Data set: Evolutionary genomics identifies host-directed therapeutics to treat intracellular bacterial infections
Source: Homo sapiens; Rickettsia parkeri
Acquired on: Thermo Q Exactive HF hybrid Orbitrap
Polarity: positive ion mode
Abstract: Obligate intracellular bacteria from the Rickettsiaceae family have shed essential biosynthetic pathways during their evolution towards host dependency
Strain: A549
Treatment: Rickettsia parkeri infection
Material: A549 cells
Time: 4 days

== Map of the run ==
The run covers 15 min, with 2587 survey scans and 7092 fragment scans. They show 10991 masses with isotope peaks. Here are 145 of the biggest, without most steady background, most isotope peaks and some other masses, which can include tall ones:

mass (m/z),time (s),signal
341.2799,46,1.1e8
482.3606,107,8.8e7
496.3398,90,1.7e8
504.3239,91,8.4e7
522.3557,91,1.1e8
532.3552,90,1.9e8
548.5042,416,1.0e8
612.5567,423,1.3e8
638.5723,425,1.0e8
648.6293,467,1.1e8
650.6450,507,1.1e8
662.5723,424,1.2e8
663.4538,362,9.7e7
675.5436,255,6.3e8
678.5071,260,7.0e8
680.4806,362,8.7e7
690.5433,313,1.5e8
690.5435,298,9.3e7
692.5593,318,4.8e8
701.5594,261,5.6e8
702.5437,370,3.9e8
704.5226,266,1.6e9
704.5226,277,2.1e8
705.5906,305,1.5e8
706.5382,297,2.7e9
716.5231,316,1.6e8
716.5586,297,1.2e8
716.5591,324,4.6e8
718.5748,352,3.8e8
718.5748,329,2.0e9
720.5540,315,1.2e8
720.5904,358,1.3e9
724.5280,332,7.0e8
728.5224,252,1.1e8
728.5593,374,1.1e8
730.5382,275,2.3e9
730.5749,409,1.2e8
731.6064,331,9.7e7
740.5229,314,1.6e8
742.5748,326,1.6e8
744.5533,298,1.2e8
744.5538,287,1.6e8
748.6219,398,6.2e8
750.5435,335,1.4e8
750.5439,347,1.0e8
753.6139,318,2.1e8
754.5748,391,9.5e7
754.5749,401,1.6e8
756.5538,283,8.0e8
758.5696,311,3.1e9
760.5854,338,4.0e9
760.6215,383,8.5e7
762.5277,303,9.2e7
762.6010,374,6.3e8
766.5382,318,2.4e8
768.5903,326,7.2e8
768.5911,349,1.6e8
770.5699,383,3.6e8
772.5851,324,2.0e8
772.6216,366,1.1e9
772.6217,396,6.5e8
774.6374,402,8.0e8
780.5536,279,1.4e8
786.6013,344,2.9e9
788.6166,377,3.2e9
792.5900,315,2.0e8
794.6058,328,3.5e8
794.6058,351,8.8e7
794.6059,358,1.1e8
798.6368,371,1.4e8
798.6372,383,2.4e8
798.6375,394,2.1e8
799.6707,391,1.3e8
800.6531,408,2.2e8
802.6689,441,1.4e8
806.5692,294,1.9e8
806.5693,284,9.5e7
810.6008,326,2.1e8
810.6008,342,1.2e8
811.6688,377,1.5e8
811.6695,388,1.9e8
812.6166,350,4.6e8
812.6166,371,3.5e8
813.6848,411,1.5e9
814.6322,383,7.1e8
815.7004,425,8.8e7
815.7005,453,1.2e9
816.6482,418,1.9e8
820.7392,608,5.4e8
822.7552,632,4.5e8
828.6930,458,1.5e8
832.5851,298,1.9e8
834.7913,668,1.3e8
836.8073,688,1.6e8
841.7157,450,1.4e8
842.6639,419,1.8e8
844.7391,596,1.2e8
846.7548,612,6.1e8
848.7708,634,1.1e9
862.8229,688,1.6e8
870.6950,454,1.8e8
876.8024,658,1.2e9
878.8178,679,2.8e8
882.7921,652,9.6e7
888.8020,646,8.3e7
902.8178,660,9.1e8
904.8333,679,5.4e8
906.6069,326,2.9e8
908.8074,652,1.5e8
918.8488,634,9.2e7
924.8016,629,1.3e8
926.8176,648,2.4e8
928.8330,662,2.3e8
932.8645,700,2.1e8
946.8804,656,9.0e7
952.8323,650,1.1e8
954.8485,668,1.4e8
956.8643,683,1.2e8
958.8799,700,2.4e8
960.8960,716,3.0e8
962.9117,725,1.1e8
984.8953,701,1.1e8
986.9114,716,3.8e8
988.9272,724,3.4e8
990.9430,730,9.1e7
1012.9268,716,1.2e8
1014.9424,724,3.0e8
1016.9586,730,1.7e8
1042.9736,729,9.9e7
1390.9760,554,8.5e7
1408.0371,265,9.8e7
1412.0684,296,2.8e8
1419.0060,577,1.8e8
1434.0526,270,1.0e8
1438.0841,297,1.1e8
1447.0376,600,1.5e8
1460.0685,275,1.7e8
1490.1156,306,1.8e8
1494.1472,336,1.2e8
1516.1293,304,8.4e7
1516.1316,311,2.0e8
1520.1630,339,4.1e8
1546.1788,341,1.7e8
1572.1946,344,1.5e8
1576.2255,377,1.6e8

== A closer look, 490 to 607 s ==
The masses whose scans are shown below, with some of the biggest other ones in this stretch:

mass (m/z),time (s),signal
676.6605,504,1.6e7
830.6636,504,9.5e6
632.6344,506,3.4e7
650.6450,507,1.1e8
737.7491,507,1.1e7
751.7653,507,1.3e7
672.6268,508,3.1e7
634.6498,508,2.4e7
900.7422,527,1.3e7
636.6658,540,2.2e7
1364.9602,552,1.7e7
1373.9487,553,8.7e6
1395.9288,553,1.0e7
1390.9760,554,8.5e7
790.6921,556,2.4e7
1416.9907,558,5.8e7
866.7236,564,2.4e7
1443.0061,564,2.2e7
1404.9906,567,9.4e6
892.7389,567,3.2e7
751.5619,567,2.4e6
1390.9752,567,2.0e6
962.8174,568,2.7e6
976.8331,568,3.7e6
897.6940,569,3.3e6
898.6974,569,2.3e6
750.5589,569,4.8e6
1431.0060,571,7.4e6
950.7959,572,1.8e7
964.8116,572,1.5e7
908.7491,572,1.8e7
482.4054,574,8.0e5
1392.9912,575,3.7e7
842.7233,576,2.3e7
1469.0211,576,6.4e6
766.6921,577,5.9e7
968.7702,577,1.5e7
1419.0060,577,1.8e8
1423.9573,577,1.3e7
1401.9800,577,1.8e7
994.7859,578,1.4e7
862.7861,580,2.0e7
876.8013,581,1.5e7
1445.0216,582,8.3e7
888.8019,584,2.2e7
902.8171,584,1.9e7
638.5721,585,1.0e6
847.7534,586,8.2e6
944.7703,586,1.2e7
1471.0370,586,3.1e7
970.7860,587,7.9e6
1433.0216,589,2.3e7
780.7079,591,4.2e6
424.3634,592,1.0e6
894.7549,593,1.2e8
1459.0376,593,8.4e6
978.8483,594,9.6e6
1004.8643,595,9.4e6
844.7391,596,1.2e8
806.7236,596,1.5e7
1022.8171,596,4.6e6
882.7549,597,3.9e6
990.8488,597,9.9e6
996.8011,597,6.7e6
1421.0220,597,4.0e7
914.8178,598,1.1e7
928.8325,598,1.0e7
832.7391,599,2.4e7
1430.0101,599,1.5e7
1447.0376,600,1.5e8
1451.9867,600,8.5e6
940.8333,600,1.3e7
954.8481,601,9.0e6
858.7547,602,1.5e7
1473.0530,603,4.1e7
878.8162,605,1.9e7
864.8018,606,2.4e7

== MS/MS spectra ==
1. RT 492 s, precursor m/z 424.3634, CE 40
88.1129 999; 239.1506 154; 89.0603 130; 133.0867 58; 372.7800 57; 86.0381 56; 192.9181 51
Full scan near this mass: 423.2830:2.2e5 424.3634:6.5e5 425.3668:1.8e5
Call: Tentative composition C22H50NO6+. Confidence 0.86. Likely class: Organooxygen compounds.
Fragment ions:
- 239.1506: C10H23O6+

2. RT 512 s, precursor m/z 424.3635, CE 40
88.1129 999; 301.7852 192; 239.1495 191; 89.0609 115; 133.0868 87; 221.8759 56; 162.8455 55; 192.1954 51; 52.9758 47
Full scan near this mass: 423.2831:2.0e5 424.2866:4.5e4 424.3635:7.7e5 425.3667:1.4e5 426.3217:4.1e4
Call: Tentative composition C22H50NO6+. Confidence 0.87.

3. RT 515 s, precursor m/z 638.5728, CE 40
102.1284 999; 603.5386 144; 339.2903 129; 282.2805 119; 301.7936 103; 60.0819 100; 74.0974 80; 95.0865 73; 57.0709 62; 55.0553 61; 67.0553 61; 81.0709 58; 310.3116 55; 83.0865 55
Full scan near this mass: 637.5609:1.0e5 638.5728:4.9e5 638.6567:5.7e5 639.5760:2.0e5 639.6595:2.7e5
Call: Composition C39H76NO5+; not identified further. Confidence 1.00.
Fragment ions:
- 603.5386: C39H71O4+
- 310.3116: C20H40NO+
- 282.2805: C18H36NO+
- 95.0865: C7H11+
- 83.0865: C6H11+
- 81.0709: C6H9+
- 67.0553: C5H7+
- 57.0709: C4H9+
- 55.0553: C4H7+

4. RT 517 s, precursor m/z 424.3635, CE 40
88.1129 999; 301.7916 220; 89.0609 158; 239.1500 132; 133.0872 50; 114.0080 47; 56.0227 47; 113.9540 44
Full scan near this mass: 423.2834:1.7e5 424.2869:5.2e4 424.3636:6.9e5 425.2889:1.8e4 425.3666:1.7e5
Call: Composition C22H50NO6+; not identified further. Confidence 0.94.
Fragment ions:
- 239.1500: C10H23O6+

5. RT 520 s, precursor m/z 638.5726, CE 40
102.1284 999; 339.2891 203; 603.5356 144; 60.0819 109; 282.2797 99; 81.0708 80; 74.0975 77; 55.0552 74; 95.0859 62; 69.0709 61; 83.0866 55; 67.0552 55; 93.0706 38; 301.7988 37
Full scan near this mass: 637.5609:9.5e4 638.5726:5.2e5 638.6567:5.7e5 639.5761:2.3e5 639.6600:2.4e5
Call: Composition C39H76NO5+; not identified further. Confidence 1.00. Likely class: Glycerolipids.
Fragment ions:
- 95.0859: C7H11+
- 83.0866: C6H11+
- 81.0708: C6H9+
- 69.0709: C5H9+
- 67.0552: C5H7+
- 55.0552: C4H7+

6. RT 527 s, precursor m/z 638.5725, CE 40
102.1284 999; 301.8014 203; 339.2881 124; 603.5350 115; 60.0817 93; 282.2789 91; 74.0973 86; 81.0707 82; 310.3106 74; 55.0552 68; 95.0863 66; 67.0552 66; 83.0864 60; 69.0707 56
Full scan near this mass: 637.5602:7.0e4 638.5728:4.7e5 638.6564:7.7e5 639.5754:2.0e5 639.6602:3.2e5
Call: Composition C39H76NO5+; not identified further. Confidence 1.00. Likely class: Glycerolipids.
Fragment ions:
- 95.0863: C7H11+
- 83.0864: C6H11+
- 81.0707: C6H9+
- 69.0707: C5H9+
- 67.0552: C5H7+
- 55.0552: C4H7+

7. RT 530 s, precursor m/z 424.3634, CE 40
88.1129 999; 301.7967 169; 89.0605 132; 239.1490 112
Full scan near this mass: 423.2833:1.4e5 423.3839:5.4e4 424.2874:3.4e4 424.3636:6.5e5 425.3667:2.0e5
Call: Composition C22H50NO6+; not identified further. Confidence 0.94.

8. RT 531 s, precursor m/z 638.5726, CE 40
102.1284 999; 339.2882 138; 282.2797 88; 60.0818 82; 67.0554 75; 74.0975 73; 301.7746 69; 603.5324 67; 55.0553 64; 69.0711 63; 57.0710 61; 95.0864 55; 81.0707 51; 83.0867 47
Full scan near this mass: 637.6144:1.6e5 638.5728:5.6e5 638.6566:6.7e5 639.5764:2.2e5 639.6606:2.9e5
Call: Composition C39H76NO5+; not identified further. Confidence 1.00.
Fragment ions:
- 95.0864: C7H11+
- 83.0867: C6H11+
- 81.0707: C6H9+
- 69.0711: C5H9+
- 67.0554: C5H7+
- 57.0710: C4H9+
- 55.0553: C4H7+

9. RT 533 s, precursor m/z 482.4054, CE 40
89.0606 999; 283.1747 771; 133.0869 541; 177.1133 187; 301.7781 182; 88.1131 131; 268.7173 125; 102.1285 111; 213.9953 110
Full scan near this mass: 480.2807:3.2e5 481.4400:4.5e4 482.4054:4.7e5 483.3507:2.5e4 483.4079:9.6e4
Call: Ion C25H56NO7+, likely [M+NH4]+ of C25H52O7; structure open. Confidence 0.92. Likely class: Organooxygen compounds.
Possible structures for C25H52O7 [M+NH4]+ (probability):
- CCCCCCCCCCCCCOCCOCCOCCOCCOCCOCCO (0.28)
- CCCCCCCCCCCC(C)OCCOCCOCCOCCOCCOCCO (in silico) (0.06)
- other (0.66)

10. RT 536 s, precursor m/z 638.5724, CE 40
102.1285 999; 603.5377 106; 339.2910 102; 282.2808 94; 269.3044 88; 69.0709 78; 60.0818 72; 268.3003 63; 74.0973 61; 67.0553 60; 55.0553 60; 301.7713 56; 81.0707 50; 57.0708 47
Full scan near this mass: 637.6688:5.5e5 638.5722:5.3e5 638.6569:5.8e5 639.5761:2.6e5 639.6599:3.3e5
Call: Composition C39H76NO5+; not identified further. Confidence 1.00. Likely class: Glycerolipids.
Fragment ions:
- 603.5377: C39H71O4+
- 339.2910: C21H39O3+
- 282.2808: C18H36NO+
- 81.0707: C6H9+
- 69.0709: C5H9+
- 67.0553: C5H7+
- 57.0708: C4H9+
- 55.0553: C4H7+

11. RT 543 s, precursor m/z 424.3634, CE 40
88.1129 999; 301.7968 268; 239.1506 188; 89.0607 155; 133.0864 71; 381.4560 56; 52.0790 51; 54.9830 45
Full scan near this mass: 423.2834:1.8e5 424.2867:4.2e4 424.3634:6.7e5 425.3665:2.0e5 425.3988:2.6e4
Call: Composition C22H50NO6+; not identified further. Confidence 0.94. Likely class: Organooxygen compounds.
Fragment ions:
- 239.1506: C10H23O6+

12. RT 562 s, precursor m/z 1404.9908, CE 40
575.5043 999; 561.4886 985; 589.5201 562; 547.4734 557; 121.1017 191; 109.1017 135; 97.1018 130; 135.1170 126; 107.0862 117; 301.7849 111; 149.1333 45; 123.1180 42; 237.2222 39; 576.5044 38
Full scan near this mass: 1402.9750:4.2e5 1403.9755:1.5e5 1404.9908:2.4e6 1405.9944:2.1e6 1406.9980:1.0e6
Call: Fragments with one fitting formula: 121.1017 C9H13+, 109.1017 C8H13+, 107.0862 C8H11+, 97.1018 C7H13+. Formula: undetermined. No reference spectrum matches.

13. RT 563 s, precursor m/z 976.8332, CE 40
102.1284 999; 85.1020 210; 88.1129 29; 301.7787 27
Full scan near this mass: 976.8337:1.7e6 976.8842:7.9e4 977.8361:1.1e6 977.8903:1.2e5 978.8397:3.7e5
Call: Tentative composition C63H110NO6+. Confidence 0.83.
Fragment ions:
- 85.1020: C6H13+

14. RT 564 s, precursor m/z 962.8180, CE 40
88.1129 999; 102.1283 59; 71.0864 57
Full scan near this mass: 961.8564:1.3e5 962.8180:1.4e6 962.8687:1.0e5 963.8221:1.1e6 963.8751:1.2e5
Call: Tentative composition C62H108NO6+. Confidence 0.79.
Fragment ions:
- 71.0864: C5H11+

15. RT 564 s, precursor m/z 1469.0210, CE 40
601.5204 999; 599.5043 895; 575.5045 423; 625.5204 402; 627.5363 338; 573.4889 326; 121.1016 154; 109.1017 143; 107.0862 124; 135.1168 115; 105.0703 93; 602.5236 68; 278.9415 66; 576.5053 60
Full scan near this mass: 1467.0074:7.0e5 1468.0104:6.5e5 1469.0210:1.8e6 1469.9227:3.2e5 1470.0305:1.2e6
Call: Tentative composition C81H148NO17P2+. Some main peaks are unassigned, so the spectrum may be mixed.

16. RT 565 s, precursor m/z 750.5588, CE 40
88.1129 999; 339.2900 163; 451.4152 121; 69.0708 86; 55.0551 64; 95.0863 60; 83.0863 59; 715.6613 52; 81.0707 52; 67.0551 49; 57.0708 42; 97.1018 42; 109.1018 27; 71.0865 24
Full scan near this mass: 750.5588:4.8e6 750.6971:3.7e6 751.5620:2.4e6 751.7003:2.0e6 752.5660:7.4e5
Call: Fragments with one fitting formula: 95.0863 C7H11+, 88.1129 C5H14N+, 83.0863 C6H11+, 81.0707 C6H9+, 69.0708 C5H9+, 55.0551 C4H7+. Formula: undetermined. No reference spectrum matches.

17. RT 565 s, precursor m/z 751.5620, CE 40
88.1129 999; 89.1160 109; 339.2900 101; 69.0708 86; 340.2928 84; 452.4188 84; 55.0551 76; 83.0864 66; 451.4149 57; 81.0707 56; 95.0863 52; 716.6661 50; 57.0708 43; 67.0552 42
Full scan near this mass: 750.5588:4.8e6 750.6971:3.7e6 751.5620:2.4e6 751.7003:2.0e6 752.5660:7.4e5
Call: Fragments with one fitting formula: 95.0863 C7H11+, 88.1129 C5H14N+, 83.0864 C6H11+, 81.0707 C6H9+, 69.0708 C5H9+, 55.0551 C4H7+. Formula: undetermined. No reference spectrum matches.

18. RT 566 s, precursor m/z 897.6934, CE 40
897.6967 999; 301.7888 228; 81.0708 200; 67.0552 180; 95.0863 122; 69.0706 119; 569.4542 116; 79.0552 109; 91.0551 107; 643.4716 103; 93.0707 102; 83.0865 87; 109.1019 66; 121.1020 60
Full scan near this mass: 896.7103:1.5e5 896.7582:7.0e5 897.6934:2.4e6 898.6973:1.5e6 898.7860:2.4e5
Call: Composition C57H94NaO6+; not identified further. Confidence 0.92. Likely class: Glycerolipids.
Fragment ions:
- 897.6967: C57H94NaO6+ (precursor)
- 121.1020: C9H13+
- 109.1019: C8H13+
- 95.0863: C7H11+
- 93.0707: C7H9+
- 91.0551: C7H7+
- 83.0865: C6H11+
- 81.0708: C6H9+
- 79.0552: C6H7+
- 69.0706: C5H9+
- 67.0552: C5H7+

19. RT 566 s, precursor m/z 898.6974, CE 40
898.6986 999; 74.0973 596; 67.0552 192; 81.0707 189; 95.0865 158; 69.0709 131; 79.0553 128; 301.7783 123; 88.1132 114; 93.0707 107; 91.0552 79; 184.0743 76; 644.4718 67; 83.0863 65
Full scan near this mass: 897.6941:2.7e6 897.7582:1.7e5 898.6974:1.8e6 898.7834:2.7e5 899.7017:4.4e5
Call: Composition C57H94NaO6+; not identified further. Confidence 0.91. Likely class: Glycerolipids. What was isolated is the M+1 isotope of that ion.

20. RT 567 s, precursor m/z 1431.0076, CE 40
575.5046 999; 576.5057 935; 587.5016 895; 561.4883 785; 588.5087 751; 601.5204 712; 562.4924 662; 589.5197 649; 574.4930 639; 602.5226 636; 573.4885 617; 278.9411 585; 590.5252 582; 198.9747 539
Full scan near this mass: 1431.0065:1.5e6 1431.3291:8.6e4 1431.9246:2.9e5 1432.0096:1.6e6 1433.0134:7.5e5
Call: Formula: undetermined. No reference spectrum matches.

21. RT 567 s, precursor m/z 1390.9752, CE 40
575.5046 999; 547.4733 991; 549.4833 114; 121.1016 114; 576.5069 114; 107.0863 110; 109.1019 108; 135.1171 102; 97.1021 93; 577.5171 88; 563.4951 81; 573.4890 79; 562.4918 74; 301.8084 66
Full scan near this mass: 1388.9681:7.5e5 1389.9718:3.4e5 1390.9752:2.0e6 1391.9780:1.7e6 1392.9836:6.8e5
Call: Composition C75H142NO17P2+; not identified further. Some main peaks are unassigned, so the spectrum may be mixed.

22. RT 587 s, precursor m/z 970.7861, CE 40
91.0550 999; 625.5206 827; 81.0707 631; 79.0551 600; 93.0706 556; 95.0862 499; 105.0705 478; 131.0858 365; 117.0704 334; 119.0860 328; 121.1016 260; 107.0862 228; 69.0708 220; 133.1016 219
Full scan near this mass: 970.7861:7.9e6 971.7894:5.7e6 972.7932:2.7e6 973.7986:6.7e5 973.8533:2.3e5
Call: Composition C63H104NO6+; not identified further. Confidence 1.00. Likely class: Glycerolipids.
Fragment ions:
- 133.1016: C10H13+
- 131.0858: C10H11+
- 121.1016: C9H13+
- 119.0860: C9H11+
- 117.0704: C9H9+
- 107.0862: C8H11+
- 105.0705: C8H9+
- 95.0862: C7H11+
- 93.0706: C7H9+
- 91.0550: C7H7+
- 81.0707: C6H9+
- 79.0551: C6H7+
- 69.0708: C5H9+

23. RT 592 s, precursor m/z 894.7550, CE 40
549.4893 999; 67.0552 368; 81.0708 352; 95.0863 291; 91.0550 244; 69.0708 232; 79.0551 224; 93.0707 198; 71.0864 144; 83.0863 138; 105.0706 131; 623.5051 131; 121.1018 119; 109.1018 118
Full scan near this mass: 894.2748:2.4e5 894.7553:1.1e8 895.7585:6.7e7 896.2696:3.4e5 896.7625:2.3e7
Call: Lipid: TG 54:7 (C57H96O6, [M+NH4]+).
Fragment ions:
- 121.1018: C9H13+
- 109.1018: C8H13+
- 105.0706: C8H9+
- 95.0863: C7H11+
- 93.0707: C7H9+
- 91.0550: C7H7+
- 83.0863: C6H11+
- 81.0708: C6H9+
- 79.0551: C6H7+
- 71.0864: C5H11+
- 69.0708: C5H9+
- 67.0552: C5H7+

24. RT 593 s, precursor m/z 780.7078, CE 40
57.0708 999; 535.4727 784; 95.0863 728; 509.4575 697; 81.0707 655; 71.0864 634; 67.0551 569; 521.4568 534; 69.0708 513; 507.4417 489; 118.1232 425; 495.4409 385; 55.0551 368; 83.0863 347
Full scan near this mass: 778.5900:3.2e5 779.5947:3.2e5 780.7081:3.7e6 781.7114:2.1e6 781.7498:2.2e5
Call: Composition C48H94NO6+; not identified further. Confidence 1.00.
Fragment ions:
- 95.0863: C7H11+
- 83.0863: C6H11+
- 81.0707: C6H9+
- 71.0864: C5H11+
- 69.0708: C5H9+
- 67.0551: C5H7+
- 57.0708: C4H9+
- 55.0551: C4H7+

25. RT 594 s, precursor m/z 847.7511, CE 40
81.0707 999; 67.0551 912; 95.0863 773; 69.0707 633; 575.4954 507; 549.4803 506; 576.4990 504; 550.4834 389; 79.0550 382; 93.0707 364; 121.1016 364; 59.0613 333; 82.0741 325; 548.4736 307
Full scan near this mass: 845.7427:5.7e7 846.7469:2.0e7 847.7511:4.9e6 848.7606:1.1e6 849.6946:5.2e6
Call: Composition C52H99N2O6+; not identified further. This ion alone may not settle the call. Confidence 0.91.
Fragment ions:
- 575.4954: C36H65NO4+•
- 549.4803: C34H63NO4+•
- 121.1016: C9H13+
- 95.0863: C7H11+
- 93.0707: C7H9+
- 81.0707: C6H9+
- 79.0550: C6H7+
- 69.0707: C5H9+
- 67.0551: C5H7+
- 59.0613: C2H7N2+

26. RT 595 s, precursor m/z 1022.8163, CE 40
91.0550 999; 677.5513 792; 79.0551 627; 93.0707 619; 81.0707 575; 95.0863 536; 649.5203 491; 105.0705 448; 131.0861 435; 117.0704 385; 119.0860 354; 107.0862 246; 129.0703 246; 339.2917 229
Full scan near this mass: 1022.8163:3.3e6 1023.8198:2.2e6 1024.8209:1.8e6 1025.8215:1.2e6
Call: Composition C67H108NO6+; not identified further. Confidence 0.99.
Fragment ions:
- 339.2917: C21H39O3+
- 131.0861: C10H11+
- 129.0703: C10H9+
- 119.0860: C9H11+
- 117.0704: C9H9+
- 107.0862: C8H11+
- 105.0705: C8H9+
- 95.0863: C7H11+
- 93.0707: C7H9+
- 91.0550: C7H7+
- 81.0707: C6H9+
- 79.0551: C6H7+

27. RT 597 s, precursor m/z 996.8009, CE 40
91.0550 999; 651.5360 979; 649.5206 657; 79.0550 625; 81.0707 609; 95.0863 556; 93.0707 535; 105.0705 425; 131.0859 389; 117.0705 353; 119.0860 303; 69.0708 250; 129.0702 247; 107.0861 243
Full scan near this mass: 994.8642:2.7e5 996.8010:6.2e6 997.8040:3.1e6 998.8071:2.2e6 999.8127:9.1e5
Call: Composition C65H106NO6+; not identified further. Confidence 1.00.
Fragment ions:
- 131.0859: C10H11+
- 129.0702: C10H9+
- 119.0860: C9H11+
- 117.0705: C9H9+
- 107.0861: C8H11+
- 105.0705: C8H9+
- 95.0863: C7H11+
- 93.0707: C7H9+
- 91.0550: C7H7+
- 81.0707: C6H9+
- 79.0550: C6H7+
- 69.0708: C5H9+

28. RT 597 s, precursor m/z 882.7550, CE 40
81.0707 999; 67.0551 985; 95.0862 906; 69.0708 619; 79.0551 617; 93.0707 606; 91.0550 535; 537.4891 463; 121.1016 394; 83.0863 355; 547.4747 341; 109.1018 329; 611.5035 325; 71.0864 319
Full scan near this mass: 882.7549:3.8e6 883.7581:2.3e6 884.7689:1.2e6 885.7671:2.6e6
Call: Lipid: TG 53:6 (C56H96O6, [M+NH4]+).
Fragment ions:
- 547.4747: C35H63O4+
- 121.1016: C9H13+
- 109.1018: C8H13+
- 95.0862: C7H11+
- 93.0707: C7H9+
- 91.0550: C7H7+
- 83.0863: C6H11+
- 81.0707: C6H9+
- 79.0551: C6H7+
- 71.0864: C5H11+
- 69.0708: C5H9+
- 67.0551: C5H7+

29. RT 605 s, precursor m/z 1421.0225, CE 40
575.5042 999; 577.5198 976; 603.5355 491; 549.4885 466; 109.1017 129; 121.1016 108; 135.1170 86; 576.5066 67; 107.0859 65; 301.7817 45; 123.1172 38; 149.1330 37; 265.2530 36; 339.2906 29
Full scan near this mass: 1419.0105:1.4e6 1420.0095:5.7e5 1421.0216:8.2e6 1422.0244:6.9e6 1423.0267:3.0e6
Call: Composition C77H148NO17P2+; not identified further. Some main peaks are unassigned, so the spectrum may be mixed.

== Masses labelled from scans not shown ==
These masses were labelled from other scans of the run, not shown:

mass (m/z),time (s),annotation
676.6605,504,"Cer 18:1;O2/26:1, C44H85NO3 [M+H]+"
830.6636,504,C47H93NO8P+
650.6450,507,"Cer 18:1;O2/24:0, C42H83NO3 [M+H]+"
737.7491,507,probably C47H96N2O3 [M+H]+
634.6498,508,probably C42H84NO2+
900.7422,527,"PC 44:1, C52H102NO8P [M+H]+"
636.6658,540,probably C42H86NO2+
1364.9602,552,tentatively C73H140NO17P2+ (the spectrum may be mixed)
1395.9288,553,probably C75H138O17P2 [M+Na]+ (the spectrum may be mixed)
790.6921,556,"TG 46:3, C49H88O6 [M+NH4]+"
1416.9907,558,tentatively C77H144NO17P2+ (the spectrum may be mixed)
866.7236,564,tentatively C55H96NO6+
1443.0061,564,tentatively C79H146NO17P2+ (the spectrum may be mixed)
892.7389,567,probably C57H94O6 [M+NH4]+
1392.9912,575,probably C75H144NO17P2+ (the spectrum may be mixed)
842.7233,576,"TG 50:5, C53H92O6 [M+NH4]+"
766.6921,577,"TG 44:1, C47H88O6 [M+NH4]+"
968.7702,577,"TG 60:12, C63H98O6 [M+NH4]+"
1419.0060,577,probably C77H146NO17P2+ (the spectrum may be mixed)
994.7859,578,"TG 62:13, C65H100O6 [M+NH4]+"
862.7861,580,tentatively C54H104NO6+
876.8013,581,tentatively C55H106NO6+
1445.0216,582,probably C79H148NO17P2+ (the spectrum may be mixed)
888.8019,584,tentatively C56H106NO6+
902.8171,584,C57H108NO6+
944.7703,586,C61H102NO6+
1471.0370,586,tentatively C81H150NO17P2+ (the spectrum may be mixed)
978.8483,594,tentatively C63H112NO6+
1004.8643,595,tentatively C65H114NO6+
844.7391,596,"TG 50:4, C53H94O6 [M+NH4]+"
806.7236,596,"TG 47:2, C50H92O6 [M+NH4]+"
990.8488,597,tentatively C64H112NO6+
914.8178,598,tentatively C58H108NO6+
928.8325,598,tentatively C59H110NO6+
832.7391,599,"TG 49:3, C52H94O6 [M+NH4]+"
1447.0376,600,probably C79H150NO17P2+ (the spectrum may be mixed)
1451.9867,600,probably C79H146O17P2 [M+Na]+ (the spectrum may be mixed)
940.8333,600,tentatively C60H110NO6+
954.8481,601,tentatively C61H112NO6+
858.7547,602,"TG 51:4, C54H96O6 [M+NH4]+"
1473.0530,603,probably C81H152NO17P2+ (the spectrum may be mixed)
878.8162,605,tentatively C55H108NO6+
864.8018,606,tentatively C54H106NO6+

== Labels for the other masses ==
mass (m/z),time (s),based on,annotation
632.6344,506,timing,probably [M+H-H2O]+ of the molecule that gives 650.6450 (Cer 18:1;O2/24:0)
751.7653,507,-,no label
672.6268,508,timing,probably [M+Na]+ of the molecule that gives 650.6450 (Cer 18:1;O2/24:0)
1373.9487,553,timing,probably [M+H]+ of the molecule that gives 1395.9288 (C75H138O17P2)
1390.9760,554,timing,probably [M+NH4]+ of the molecule that gives 1395.9288 (C75H138O17P2)
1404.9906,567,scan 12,no label
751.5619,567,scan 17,no label
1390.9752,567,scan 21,probably C75H142NO17P2+ (the spectrum may be mixed)
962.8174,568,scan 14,tentatively C62H108NO6+
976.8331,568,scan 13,tentatively C63H110NO6+
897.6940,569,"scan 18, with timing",probably [M+Na]+ of the molecule that gives 892.7389 (C57H94O6)
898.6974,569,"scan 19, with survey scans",probably an isotope peak of 897.6940
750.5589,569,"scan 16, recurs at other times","no label (perhaps background, or a peak's tail)"
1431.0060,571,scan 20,no label
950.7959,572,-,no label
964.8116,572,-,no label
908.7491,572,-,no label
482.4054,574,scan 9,probably C25H52O7 [M+NH4]+
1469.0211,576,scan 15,tentatively C81H148NO17P2+ (the spectrum may be mixed)
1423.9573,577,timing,probably [M+Na]+ of the molecule that gives 1419.0060 (C77H142O17P2)
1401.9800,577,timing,probably [M+H]+ of the molecule that gives 1419.0060 (C77H142O17P2)
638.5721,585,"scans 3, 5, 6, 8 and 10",C39H76NO5+
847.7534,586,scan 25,probably C52H99N2O6+
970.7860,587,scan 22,C63H104NO6+
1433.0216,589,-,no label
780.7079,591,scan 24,C48H94NO6+
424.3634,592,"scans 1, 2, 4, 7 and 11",tentatively C22H50NO6+
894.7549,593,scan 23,"TG 54:7, C57H96O6 [M+NH4]+"
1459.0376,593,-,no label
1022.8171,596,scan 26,C67H108NO6+
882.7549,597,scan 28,"TG 53:6, C56H96O6 [M+NH4]+"
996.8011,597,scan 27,C65H106NO6+
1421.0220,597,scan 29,probably C77H148NO17P2+ (the spectrum may be mixed)
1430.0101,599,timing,probably [M+H]+ of the molecule that gives 1451.9867 (C79H146O17P2)

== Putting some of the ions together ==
- At 507 s, 3 masses probably come from one molecule, Cer 18:1;O2/24:0 (C42H83NO3): 650.6450 [M+H]+, 672.6268 [M+Na]+ and 632.6344 [M+H-H2O]+.
- At 553 s, 3 masses probably come from one molecule, C75H138O17P2: 1395.9288 [M+Na]+, 1373.9487 [M+H]+ and 1390.9760 [M+NH4]+.
- At 567 s, 2 masses probably come from one molecule, C57H94O6: 892.7389 [M+NH4]+ and 897.6940 [M+Na]+.
- At 577 s, 3 masses probably come from one molecule, C77H142O17P2: 1419.0060 [M+NH4]+, 1401.9800 [M+H]+ and 1423.9573 [M+Na]+.
- At 600 s, 2 masses probably come from one molecule, C79H146O17P2: 1451.9867 [M+Na]+ and 1430.0101 [M+H]+.